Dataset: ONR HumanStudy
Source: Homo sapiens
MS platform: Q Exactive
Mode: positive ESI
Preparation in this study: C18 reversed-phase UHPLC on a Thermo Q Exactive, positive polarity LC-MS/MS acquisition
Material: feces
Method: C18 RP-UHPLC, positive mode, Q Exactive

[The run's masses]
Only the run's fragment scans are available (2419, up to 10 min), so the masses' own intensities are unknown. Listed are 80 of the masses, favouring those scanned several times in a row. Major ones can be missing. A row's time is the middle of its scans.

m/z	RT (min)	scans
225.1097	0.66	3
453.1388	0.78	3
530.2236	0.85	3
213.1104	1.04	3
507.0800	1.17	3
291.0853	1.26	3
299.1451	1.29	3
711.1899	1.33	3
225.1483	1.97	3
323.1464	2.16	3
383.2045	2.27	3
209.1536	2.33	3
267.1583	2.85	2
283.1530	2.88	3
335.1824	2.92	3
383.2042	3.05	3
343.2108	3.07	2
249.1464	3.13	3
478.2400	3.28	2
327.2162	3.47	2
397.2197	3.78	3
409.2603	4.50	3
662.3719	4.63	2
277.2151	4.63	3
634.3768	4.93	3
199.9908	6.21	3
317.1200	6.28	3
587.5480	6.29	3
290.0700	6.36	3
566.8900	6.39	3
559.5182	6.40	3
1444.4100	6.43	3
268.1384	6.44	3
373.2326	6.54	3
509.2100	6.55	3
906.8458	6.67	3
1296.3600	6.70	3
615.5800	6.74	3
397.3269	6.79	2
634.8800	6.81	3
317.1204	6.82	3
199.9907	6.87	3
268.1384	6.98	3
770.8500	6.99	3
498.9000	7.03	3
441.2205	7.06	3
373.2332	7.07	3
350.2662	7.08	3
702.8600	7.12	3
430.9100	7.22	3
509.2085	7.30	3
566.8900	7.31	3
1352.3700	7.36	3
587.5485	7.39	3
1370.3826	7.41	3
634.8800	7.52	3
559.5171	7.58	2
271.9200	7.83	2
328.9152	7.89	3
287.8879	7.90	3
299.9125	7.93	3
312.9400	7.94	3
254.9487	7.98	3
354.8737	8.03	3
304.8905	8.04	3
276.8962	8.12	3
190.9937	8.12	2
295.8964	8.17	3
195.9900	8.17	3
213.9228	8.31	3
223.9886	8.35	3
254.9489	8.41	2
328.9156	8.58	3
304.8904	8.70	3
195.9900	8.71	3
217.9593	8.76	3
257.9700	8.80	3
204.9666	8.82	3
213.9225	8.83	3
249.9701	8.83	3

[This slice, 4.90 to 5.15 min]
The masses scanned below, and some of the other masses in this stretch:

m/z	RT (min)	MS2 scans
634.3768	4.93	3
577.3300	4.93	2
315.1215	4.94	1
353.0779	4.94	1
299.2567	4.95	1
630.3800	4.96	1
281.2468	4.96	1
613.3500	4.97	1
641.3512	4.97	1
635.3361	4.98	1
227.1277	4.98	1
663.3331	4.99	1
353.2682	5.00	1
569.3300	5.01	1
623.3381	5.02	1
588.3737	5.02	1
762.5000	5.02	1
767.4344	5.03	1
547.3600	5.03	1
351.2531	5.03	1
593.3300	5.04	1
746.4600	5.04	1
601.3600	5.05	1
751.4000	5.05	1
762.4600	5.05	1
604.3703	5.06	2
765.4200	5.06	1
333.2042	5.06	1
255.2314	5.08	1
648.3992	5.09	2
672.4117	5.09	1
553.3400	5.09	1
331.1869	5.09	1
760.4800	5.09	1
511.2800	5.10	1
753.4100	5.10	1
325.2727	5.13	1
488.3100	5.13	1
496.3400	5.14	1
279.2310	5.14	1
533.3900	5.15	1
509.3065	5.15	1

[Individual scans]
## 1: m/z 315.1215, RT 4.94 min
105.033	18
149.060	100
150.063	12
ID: [M+H]+ of C18H18O5, probably Diethylene glycol dibenzoate, O=C(OCCOCCOC(=O)c1ccccc1)c1ccccc1.
Structure candidates for C18H18O5 [M+H]+, most likely first: Diethylene glycol dibenzoate, O=C(OCCOCCOC(=O)c1ccccc1)c1ccccc1, p=0.84; none of these, p=0.16

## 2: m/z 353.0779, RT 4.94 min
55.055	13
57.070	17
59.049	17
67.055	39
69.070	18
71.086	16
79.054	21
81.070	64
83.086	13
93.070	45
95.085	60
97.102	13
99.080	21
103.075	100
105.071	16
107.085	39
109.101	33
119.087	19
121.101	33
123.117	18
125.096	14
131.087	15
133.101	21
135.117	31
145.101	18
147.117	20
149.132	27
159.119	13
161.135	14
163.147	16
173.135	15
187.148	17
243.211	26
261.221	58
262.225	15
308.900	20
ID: Elutes with scan 1, and together they fit one molecule, C18H18O5, as [M+H]+ there and [M+K]+ here. Tentatively Diethylene glycol dibenzoate, O=C(OCCOCCOC(=O)c1ccccc1)c1ccccc1 (C18H18O5, [M+K]+). Another ion of the same compound would help confirm this.

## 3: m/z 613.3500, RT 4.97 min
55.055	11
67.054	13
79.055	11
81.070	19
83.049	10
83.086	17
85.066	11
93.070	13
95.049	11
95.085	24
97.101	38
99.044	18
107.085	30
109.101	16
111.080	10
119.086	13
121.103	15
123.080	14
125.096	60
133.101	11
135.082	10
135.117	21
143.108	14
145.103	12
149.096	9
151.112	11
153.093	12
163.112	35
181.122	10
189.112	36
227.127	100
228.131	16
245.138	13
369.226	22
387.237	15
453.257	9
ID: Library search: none. No formula scored well. By mass alone: 135.117 C10H15+, 107.085 C8H11+, 97.101 C7H13+, 95.085 C7H11+, 81.070 C6H9+.

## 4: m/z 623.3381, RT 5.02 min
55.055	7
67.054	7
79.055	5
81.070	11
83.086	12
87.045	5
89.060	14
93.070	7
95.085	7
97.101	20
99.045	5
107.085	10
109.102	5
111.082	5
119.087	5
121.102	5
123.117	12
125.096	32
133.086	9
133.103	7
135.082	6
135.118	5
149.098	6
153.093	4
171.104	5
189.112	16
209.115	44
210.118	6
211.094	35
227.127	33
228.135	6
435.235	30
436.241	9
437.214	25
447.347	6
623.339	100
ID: Likely formula C31H52O11 ([M+Na]+, ion C31H52NaO11+).

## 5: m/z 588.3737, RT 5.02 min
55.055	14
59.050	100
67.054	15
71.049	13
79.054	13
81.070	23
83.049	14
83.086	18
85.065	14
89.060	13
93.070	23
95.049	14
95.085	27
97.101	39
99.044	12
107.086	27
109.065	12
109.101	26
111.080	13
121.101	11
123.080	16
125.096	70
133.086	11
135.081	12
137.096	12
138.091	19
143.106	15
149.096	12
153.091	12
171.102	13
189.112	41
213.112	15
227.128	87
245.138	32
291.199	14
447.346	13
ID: Likely formula C30H50O10 ([M+NH4]+, ion C30H54NO10+). A better scan would help confirm this.

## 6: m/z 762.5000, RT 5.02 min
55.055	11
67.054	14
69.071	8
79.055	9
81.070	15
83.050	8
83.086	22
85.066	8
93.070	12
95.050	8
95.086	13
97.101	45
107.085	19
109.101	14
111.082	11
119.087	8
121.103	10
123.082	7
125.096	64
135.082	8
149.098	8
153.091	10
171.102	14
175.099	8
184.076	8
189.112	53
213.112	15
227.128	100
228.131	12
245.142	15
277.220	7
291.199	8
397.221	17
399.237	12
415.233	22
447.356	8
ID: Assigned ions: 227.128 C12H19O4+, 189.112 C9H17O4+, 97.101 C7H13+. Likely formula C39H68O13 ([M+NH4]+, ion C39H72NO13+).

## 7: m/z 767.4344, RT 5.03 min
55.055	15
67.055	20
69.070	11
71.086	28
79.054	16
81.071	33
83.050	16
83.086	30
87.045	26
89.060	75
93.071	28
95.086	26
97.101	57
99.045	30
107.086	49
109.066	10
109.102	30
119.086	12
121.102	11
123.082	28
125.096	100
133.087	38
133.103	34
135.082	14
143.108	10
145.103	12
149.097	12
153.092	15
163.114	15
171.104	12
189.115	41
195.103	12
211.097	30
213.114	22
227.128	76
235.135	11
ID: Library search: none. No formula scored well. By mass alone: 107.086 C8H11+, 97.101 C7H13+, 89.060 C4H9O2+, 83.086 C6H11+, 81.071 C6H9+. Possible markers: 89.060 (polyethylene glycol unit).

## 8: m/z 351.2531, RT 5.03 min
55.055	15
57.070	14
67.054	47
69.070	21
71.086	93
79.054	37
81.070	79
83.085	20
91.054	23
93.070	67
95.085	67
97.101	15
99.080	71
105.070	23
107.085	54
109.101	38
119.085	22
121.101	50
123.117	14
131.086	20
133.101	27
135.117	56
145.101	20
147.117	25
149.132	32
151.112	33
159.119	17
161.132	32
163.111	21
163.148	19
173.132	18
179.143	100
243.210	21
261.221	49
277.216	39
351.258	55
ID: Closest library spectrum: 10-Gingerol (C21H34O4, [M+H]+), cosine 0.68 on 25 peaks; too weak to name it. Ranked ion formulas (unconfirmed): C21H35O4+, score 0.81. The first would be C21H34O4 as [M+H]+. By mass alone: 135.117 C10H15+, 95.085 C7H11+, 93.070 C7H9+, 81.070 C6H9+, 71.086 C5H11+.

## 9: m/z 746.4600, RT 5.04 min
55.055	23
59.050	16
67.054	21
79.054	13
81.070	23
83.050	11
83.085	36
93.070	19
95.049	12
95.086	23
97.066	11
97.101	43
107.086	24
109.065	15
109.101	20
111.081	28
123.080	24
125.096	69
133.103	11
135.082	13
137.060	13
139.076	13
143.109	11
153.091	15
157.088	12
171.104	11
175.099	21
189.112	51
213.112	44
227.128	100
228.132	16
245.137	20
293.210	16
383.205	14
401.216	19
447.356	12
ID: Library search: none. No formula scored well. By mass alone: 107.086 C8H11+, 97.101 C7H13+, 95.086 C7H11+, 83.085 C6H11+, 55.055 C4H7+.

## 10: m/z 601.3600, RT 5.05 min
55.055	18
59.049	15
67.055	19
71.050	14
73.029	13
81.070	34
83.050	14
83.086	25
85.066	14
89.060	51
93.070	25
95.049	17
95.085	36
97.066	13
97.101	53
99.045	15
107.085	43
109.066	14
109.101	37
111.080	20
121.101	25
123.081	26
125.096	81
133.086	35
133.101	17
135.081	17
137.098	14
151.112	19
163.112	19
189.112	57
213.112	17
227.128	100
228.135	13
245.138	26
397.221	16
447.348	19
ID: Comes out with scan 4, and together they fit one molecule, C31H52O11, as [M+Na]+ there and [M+H]+ here. That would make the ion C31H53O11+.

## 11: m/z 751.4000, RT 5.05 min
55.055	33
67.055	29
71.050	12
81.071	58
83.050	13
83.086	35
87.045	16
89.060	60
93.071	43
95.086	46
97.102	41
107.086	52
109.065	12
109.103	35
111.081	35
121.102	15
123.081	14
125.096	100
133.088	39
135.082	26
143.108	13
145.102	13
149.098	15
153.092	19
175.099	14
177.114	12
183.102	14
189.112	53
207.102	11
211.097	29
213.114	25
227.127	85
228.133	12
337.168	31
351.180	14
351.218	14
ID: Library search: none. No formula scored well. By mass alone: 107.086 C8H11+, 95.086 C7H11+, 93.071 C7H9+, 89.060 C4H9O2+, 81.071 C6H9+. Possible markers: 89.060 (polyethylene glycol unit).

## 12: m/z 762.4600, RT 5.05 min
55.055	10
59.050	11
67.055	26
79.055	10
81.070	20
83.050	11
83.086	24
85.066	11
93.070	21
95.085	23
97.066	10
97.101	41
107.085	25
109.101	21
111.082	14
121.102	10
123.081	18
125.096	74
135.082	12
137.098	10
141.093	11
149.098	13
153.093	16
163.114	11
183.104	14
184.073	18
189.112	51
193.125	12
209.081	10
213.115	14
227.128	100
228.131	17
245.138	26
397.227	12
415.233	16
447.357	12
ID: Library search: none. No formula scored well. By mass alone: 107.085 C8H11+, 97.101 C7H13+, 95.085 C7H11+, 83.086 C6H11+, 67.055 C5H7+.

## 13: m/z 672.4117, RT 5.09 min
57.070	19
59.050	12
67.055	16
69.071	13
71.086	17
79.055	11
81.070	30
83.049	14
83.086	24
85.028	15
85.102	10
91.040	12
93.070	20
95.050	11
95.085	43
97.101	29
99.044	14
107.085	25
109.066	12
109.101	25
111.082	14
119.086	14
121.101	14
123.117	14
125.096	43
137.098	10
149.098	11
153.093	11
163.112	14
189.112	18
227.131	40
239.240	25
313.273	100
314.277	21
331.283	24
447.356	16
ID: Assigned ions: 313.273 C19H37O3+, 97.101 C7H13+, 95.085 C7H11+, 81.070 C6H9+. Tentative composition C31H62NO14+.

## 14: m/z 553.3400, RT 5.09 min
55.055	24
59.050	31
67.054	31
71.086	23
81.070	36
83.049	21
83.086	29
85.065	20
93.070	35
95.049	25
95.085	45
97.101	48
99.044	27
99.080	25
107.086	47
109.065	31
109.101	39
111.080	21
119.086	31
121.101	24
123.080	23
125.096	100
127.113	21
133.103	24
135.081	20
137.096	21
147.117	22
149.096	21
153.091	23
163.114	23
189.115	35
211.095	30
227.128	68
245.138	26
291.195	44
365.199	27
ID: Comes out with scan 5, and the two masses fit one molecule, C30H50O10, as [M+NH4]+ there and [M+H-H2O]+ here. Going by this scan only: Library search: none. Ranked ion formulas (unconfirmed): C29H50N2O6P+, score 0.11. By mass alone: 109.101 C8H13+, 107.086 C8H11+, 97.101 C7H13+, 95.085 C7H11+, 81.070 C6H9+.

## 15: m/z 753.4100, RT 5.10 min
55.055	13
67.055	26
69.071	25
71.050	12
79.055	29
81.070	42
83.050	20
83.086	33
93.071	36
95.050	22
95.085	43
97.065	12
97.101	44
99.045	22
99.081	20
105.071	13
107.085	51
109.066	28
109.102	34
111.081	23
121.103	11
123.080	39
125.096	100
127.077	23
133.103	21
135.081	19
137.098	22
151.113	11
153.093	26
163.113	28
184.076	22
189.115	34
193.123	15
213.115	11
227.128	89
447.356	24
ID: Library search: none. No formula scored well. By mass alone: 107.085 C8H11+, 97.101 C7H13+, 95.085 C7H11+, 93.071 C7H9+, 81.070 C6H9+.

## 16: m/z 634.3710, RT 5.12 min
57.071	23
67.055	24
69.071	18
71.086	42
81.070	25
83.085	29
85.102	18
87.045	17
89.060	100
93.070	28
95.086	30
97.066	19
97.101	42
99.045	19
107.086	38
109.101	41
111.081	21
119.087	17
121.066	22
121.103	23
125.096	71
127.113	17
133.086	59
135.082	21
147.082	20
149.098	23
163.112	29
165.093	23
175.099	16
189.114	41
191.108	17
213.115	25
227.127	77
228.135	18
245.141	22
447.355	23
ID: Tentative composition C36H53NNaO7+. The call may need more than this one scan.

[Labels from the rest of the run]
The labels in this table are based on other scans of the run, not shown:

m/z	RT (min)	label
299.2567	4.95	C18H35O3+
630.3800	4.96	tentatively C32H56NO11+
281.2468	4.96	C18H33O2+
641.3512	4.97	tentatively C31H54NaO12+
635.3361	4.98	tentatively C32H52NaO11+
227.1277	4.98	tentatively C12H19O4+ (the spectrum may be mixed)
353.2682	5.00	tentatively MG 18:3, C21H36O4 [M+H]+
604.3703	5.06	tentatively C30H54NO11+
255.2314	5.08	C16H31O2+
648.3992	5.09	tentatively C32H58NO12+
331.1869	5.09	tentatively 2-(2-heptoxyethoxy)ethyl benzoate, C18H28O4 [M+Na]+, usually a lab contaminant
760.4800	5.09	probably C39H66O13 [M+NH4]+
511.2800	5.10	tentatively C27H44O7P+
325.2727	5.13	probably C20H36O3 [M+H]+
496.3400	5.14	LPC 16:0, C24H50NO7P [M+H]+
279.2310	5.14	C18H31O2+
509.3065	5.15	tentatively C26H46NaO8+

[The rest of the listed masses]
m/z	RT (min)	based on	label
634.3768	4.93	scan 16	tentatively C36H53NNaO7+
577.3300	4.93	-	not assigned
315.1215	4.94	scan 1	likely Diethylene glycol dibenzoate, C18H18O5 [M+H]+, usually a lab contaminant
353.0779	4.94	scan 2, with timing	probably [M+K]+ of the molecule that gives 315.1215 (likely Diethylene glycol dibenzoate), usually a lab contaminant
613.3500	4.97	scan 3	not assigned
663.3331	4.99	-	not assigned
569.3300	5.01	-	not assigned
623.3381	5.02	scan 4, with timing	probably [M+Na]+ of the molecule that gives 601.3600 (C31H52O11)
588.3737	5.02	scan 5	probably C30H50O10 [M+NH4]+
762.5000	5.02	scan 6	probably C39H68O13 [M+NH4]+
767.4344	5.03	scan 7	not assigned
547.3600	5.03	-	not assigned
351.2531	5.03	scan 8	not assigned
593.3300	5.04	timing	probably [M+Na]+ of the molecule that gives 588.3737 (C30H50O10)
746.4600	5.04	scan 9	not assigned
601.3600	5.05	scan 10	probably C31H52O11 [M+H]+
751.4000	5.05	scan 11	not assigned
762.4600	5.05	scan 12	not assigned
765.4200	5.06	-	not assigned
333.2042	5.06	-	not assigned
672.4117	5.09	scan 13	tentatively C31H62NO14+
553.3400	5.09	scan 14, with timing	probably [M+H-H2O]+ of the molecule that gives 588.3737 (C30H50O10)
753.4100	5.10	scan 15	not assigned
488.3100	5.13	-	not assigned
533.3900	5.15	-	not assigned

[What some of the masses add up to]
- At 4.94 min, 2 masses probably come from one molecule, likely Diethylene glycol dibenzoate (C18H18O5), usually a lab contaminant: 315.1215 [M+H]+ and 353.0779 [M+K]+.
- At 5.02 min, 3 masses probably come from one molecule, C30H50O10: 588.3737 [M+NH4]+, 593.3300 [M+Na]+ and 553.3400 [M+H-H2O]+.
- At 5.05 min, 2 masses probably come from one molecule, C31H52O11: 601.3600 [M+H]+ and 623.3381 [M+Na]+.